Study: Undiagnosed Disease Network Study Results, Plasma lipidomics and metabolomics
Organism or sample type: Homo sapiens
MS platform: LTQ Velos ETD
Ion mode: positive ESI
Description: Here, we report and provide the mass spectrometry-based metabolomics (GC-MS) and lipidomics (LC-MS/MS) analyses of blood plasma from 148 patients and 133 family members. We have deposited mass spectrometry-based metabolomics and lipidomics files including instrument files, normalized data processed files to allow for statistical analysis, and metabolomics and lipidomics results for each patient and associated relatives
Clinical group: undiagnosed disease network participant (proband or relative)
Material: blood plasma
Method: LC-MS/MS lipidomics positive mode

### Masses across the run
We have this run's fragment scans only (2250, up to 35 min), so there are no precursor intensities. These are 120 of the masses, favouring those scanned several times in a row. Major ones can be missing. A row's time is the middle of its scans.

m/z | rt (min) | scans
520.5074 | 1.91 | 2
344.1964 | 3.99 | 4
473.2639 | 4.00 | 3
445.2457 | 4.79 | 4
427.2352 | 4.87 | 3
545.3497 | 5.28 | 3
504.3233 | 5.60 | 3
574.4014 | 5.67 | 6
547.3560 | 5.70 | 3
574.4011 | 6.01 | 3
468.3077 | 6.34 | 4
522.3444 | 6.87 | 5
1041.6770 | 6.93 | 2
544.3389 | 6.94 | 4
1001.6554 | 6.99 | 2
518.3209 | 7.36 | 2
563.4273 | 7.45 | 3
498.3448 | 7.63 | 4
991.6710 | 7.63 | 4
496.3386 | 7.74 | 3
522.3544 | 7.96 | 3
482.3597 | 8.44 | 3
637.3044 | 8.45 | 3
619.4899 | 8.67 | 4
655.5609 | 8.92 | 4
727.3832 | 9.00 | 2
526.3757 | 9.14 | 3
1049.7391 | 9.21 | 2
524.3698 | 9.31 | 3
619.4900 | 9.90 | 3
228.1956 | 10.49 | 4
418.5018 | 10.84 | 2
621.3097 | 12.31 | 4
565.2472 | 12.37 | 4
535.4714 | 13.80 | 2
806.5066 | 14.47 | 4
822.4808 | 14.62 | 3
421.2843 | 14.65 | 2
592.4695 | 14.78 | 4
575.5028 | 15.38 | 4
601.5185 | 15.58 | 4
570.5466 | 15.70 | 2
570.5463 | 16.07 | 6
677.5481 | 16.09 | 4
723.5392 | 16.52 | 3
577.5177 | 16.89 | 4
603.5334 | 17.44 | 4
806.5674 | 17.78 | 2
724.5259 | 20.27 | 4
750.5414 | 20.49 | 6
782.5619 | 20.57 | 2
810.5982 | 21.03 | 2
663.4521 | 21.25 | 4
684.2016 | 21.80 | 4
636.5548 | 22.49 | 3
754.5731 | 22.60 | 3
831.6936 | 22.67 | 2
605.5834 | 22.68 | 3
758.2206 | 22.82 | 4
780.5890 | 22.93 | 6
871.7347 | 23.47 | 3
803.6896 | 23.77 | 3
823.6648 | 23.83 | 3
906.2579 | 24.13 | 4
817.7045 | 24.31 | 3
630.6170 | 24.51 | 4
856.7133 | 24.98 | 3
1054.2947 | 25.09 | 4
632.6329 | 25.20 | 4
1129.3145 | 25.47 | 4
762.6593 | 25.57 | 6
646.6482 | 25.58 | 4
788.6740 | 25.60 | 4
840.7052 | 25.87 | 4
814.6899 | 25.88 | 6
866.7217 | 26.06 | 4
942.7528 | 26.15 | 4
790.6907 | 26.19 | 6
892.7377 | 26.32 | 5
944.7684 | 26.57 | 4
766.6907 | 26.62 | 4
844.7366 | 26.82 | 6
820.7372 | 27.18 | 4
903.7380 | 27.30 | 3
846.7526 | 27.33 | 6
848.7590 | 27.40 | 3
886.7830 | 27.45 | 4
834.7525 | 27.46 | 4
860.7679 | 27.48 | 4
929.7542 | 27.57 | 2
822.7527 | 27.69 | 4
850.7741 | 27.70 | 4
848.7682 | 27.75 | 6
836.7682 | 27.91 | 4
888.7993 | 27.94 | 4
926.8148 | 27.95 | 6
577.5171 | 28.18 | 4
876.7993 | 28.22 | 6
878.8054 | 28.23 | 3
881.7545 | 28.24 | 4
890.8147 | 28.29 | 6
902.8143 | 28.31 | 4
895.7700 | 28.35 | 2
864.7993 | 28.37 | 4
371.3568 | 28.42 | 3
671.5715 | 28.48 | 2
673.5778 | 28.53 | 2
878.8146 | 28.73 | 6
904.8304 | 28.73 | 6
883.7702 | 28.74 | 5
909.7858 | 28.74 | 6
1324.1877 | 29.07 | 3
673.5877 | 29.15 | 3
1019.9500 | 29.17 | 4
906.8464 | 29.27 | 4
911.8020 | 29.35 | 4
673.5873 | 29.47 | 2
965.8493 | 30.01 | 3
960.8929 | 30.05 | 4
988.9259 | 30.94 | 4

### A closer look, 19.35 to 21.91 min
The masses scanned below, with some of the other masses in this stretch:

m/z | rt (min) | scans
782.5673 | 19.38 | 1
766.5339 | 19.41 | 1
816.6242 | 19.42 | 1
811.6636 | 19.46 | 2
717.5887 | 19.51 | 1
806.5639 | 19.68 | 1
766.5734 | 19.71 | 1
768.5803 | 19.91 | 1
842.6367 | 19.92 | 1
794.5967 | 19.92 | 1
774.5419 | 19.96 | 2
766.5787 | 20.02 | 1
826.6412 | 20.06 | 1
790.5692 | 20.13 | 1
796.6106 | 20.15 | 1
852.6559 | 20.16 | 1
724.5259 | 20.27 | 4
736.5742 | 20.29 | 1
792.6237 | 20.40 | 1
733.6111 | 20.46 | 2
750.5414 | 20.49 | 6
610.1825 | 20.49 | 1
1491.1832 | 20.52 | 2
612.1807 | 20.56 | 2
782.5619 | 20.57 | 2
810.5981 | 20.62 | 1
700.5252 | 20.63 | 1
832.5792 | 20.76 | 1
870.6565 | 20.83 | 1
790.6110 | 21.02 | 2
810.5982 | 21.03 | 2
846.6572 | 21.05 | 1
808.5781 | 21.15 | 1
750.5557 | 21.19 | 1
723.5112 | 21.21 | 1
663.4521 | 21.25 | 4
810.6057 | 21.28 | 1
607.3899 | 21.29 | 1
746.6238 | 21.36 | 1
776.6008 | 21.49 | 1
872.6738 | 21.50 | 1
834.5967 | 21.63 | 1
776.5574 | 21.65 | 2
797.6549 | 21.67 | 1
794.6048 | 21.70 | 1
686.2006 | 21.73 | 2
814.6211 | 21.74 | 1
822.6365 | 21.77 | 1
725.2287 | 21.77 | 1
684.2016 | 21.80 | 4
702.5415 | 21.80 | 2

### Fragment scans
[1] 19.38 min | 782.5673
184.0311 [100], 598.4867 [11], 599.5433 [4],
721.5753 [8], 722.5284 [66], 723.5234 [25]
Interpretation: Likely the lipid PC 36:4 (C44H80NO8P, [M+H]+).

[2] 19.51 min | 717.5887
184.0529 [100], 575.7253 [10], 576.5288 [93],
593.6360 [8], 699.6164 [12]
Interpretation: Ion formula probably C40H82N2O6P+.
Peaks: 593.6360 = C39H81N2O+ (loss of CHO5P)

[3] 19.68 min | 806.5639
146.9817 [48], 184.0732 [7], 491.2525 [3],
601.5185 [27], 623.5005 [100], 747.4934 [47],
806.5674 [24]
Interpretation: Likely the lipid PC 36:3 (C44H82NO8P, [M+Na]+).
Peaks: 146.9817 = C2H5NaO4P+ | 747.4934 = C41H73NaO8P+ (loss of C3H9N) | 806.5674 = precursor

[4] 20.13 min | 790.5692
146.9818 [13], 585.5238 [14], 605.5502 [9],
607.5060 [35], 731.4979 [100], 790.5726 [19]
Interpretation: Likely formula C44H82NO7P ([M+Na]+, ion C44H82NNaO7P+).
Peaks: 146.9818 = C2H5NaO4P+ | 585.5238 = C39H69O3+ | 605.5502 = C39H73O4+ (loss of C5H9NNaO3P) | 731.4979 = C41H73NaO7P+ (loss of C3H9N) | 790.5726 = precursor

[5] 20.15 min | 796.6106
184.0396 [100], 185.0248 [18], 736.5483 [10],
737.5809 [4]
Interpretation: Ion formula probably C46H85NO7P+. What was isolated is the M+2 isotope of that ion.

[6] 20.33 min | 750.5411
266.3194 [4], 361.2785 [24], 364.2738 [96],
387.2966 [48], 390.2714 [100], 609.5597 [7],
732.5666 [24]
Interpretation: Ion formula probably C43H77NO7P+.

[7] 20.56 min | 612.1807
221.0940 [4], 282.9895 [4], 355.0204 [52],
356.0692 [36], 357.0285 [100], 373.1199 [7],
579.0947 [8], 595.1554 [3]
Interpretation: Likely siloxane background ion. A better scan would help confirm this.

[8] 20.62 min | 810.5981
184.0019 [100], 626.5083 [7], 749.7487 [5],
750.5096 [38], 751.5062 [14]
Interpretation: Likely the lipid PC 38:4 (C46H84NO8P, [M+H]+). A better scan would help confirm this.

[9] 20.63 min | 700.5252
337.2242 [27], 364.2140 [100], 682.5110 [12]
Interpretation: Ion formula probably C39H75NO7P+. A better scan would help confirm this.

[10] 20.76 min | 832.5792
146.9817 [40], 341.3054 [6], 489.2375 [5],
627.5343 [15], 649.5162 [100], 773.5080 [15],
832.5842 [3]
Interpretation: A weak lead: PC 38:4, C46H84NO8P, [M+Na]+.
Peaks: 146.9817 = C2H5NaO4P+ | 341.3054 = C21H41O3+ | 489.2375 = C25H39NaO6P+ | 773.5080 = C43H75NaO8P+ (loss of C3H9N) | 832.5842 = precursor

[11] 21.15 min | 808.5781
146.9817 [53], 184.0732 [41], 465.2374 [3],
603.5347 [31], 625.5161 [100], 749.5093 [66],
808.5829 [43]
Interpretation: Ion formula probably C44H84NNaO8P+.
Peaks: 146.9817 = C2H5NaO4P+ | 603.5347 = C39H71O4+ | 749.5093 = C41H75NaO8P+ (loss of C3H9N) | 808.5829 = precursor

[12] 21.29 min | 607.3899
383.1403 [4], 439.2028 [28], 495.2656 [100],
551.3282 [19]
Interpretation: Likely formula C38H55O4P ([M+H]+, ion C38H56O4P+). Likely class: Organic phosphoric acids and derivatives.
Possible structures for C38H55O4P [M+H]+ (probability): CC(C)(C)c1ccc(OP(=O)(Oc2ccc(C(C)(C)C)cc2C(C)(C)C)Oc2ccc(C(C)(C)C)cc2C(C)(C)C)cc1 (in silico) (0.16) | (2-tert-butylphenyl) bis(2,4-ditert-butylphenyl) phosphate, CC(C)(C)c1ccc(OP(=O)(Oc2ccccc2C(C)(C)C)Oc2ccc(C(C)(C)C)cc2C(C)(C)C)c(C(C)(C)C)c1 (0.04) | not listed (0.80)
Peaks: 439.2028 = C26H32O4P+ (loss of C12H24) | 495.2656 = C30H40O4P+ (loss of C8H16) | 551.3282 = C34H48O4P+ (loss of C4H8)

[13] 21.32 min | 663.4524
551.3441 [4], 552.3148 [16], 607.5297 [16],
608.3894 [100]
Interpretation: Composition C42H64O4P+; not identified further. A better scan would help confirm this. Some main peaks are unassigned, so the spectrum may be mixed.

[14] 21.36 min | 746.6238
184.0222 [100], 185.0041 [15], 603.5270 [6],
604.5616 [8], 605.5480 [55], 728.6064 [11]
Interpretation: Ion formula probably C42H86N2O6P+. What was isolated is the M+1 isotope of that ion.

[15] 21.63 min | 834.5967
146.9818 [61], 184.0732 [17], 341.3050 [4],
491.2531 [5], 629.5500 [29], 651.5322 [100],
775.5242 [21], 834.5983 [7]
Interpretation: Ion formula probably C46H86NNaO8P+. Likely class: Glycerophospholipids.
Peaks: 146.9818 = C2H5NaO4P+ | 341.3050 = C21H41O3+ | 491.2531 = C25H41NaO6P+ | 775.5242 = C43H77NaO8P+ (loss of C3H9N) | 834.5983 = precursor

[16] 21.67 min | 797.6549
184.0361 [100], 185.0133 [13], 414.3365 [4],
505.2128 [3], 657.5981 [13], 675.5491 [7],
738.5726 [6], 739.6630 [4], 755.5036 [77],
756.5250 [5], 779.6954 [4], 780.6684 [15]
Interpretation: A weak lead: SM 41:3;O2, C46H89N2O6P, [M+H]+. A better scan would help confirm this.
Peaks: 184.0361 = C4H11NO5P+ | 414.3365 = C27H44NO2+

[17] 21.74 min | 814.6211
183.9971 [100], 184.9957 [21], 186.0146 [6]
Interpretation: Ion formula probably C46H87NO8P+. What was isolated is the M+2 isotope of that ion.

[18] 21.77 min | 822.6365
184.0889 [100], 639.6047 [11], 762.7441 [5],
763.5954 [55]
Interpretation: A weak lead: PC O-40:5, C48H88NO7P, [M+H]+. A better scan would help confirm this.
Peaks: 639.6047 = C44H79O2+ (loss of C4H10NO5P)

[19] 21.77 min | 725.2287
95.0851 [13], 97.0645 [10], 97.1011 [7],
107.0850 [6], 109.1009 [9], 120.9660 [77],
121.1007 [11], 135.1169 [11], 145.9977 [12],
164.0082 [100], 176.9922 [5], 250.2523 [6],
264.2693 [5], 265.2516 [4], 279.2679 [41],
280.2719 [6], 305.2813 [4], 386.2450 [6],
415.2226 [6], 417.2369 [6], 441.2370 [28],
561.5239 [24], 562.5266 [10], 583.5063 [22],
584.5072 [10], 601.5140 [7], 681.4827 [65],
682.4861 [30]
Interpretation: Fragments with one fitting formula: 135.1169 C10H15+, 121.1007 C9H13+, 109.1009 C8H13+, 107.0850 C8H11+, 97.1011 C7H13+, 97.0645 C6H9O+, 95.0851 C7H11+.

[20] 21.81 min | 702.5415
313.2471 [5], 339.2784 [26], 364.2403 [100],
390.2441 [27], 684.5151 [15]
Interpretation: Ion formula probably C39H77NO7P+. A better scan would help confirm this.

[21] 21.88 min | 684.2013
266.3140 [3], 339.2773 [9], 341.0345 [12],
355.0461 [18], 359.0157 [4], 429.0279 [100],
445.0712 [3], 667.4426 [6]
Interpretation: Likely siloxane background ion. A better scan would help confirm this.

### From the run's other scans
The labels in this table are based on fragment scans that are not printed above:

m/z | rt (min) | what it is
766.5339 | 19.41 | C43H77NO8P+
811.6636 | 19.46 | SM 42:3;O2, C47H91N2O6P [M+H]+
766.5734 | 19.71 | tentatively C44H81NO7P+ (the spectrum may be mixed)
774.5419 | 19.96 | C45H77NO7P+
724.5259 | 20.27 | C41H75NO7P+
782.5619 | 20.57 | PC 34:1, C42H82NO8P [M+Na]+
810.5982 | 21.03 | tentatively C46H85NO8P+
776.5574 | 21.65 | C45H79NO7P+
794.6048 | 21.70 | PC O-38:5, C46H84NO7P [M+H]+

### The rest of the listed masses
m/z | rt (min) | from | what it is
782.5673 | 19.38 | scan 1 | likely PC 36:4, C44H80NO8P [M+H]+
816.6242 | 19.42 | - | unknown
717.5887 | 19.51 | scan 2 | tentatively C40H82N2O6P+
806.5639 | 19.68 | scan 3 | likely PC 36:3, C44H82NO8P [M+Na]+
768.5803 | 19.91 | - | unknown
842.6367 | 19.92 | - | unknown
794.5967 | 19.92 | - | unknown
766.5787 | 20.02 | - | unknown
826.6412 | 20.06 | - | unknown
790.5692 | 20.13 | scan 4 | probably C44H82NO7P [M+Na]+
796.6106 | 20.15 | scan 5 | perhaps an isotope peak of C46H85NO7P+
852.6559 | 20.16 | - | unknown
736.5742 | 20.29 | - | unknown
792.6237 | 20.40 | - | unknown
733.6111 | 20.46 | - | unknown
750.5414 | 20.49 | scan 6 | tentatively C43H77NO7P+
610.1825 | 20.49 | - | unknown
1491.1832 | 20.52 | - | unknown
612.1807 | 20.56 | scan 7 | probably a siloxane background ion
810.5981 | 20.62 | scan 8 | likely PC 38:4, C46H84NO8P [M+H]+
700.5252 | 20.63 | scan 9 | tentatively C39H75NO7P+
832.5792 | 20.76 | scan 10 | tentatively PC 38:4, C46H84NO8P [M+Na]+
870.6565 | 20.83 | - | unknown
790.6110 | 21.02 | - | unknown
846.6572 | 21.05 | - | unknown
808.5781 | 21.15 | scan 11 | tentatively C44H84NNaO8P+
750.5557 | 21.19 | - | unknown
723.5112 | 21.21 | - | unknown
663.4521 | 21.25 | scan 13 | probably C42H64O4P+ (the spectrum may be mixed)
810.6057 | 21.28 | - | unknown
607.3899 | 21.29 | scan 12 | probably C38H55O4P [M+H]+
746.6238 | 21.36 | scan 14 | perhaps an isotope peak of C42H86N2O6P+
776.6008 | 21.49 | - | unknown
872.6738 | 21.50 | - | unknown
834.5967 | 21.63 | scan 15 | tentatively C46H86NNaO8P+
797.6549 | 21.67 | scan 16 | tentatively SM 41:3;O2, C46H89N2O6P [M+H]+
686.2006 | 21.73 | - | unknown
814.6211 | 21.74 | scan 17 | perhaps an isotope peak of C46H87NO8P+
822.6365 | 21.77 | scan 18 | tentatively PC O-40:5, C48H88NO7P [M+H]+
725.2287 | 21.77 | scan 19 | unknown
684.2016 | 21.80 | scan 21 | probably a siloxane background ion
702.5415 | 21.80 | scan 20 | tentatively C39H77NO7P+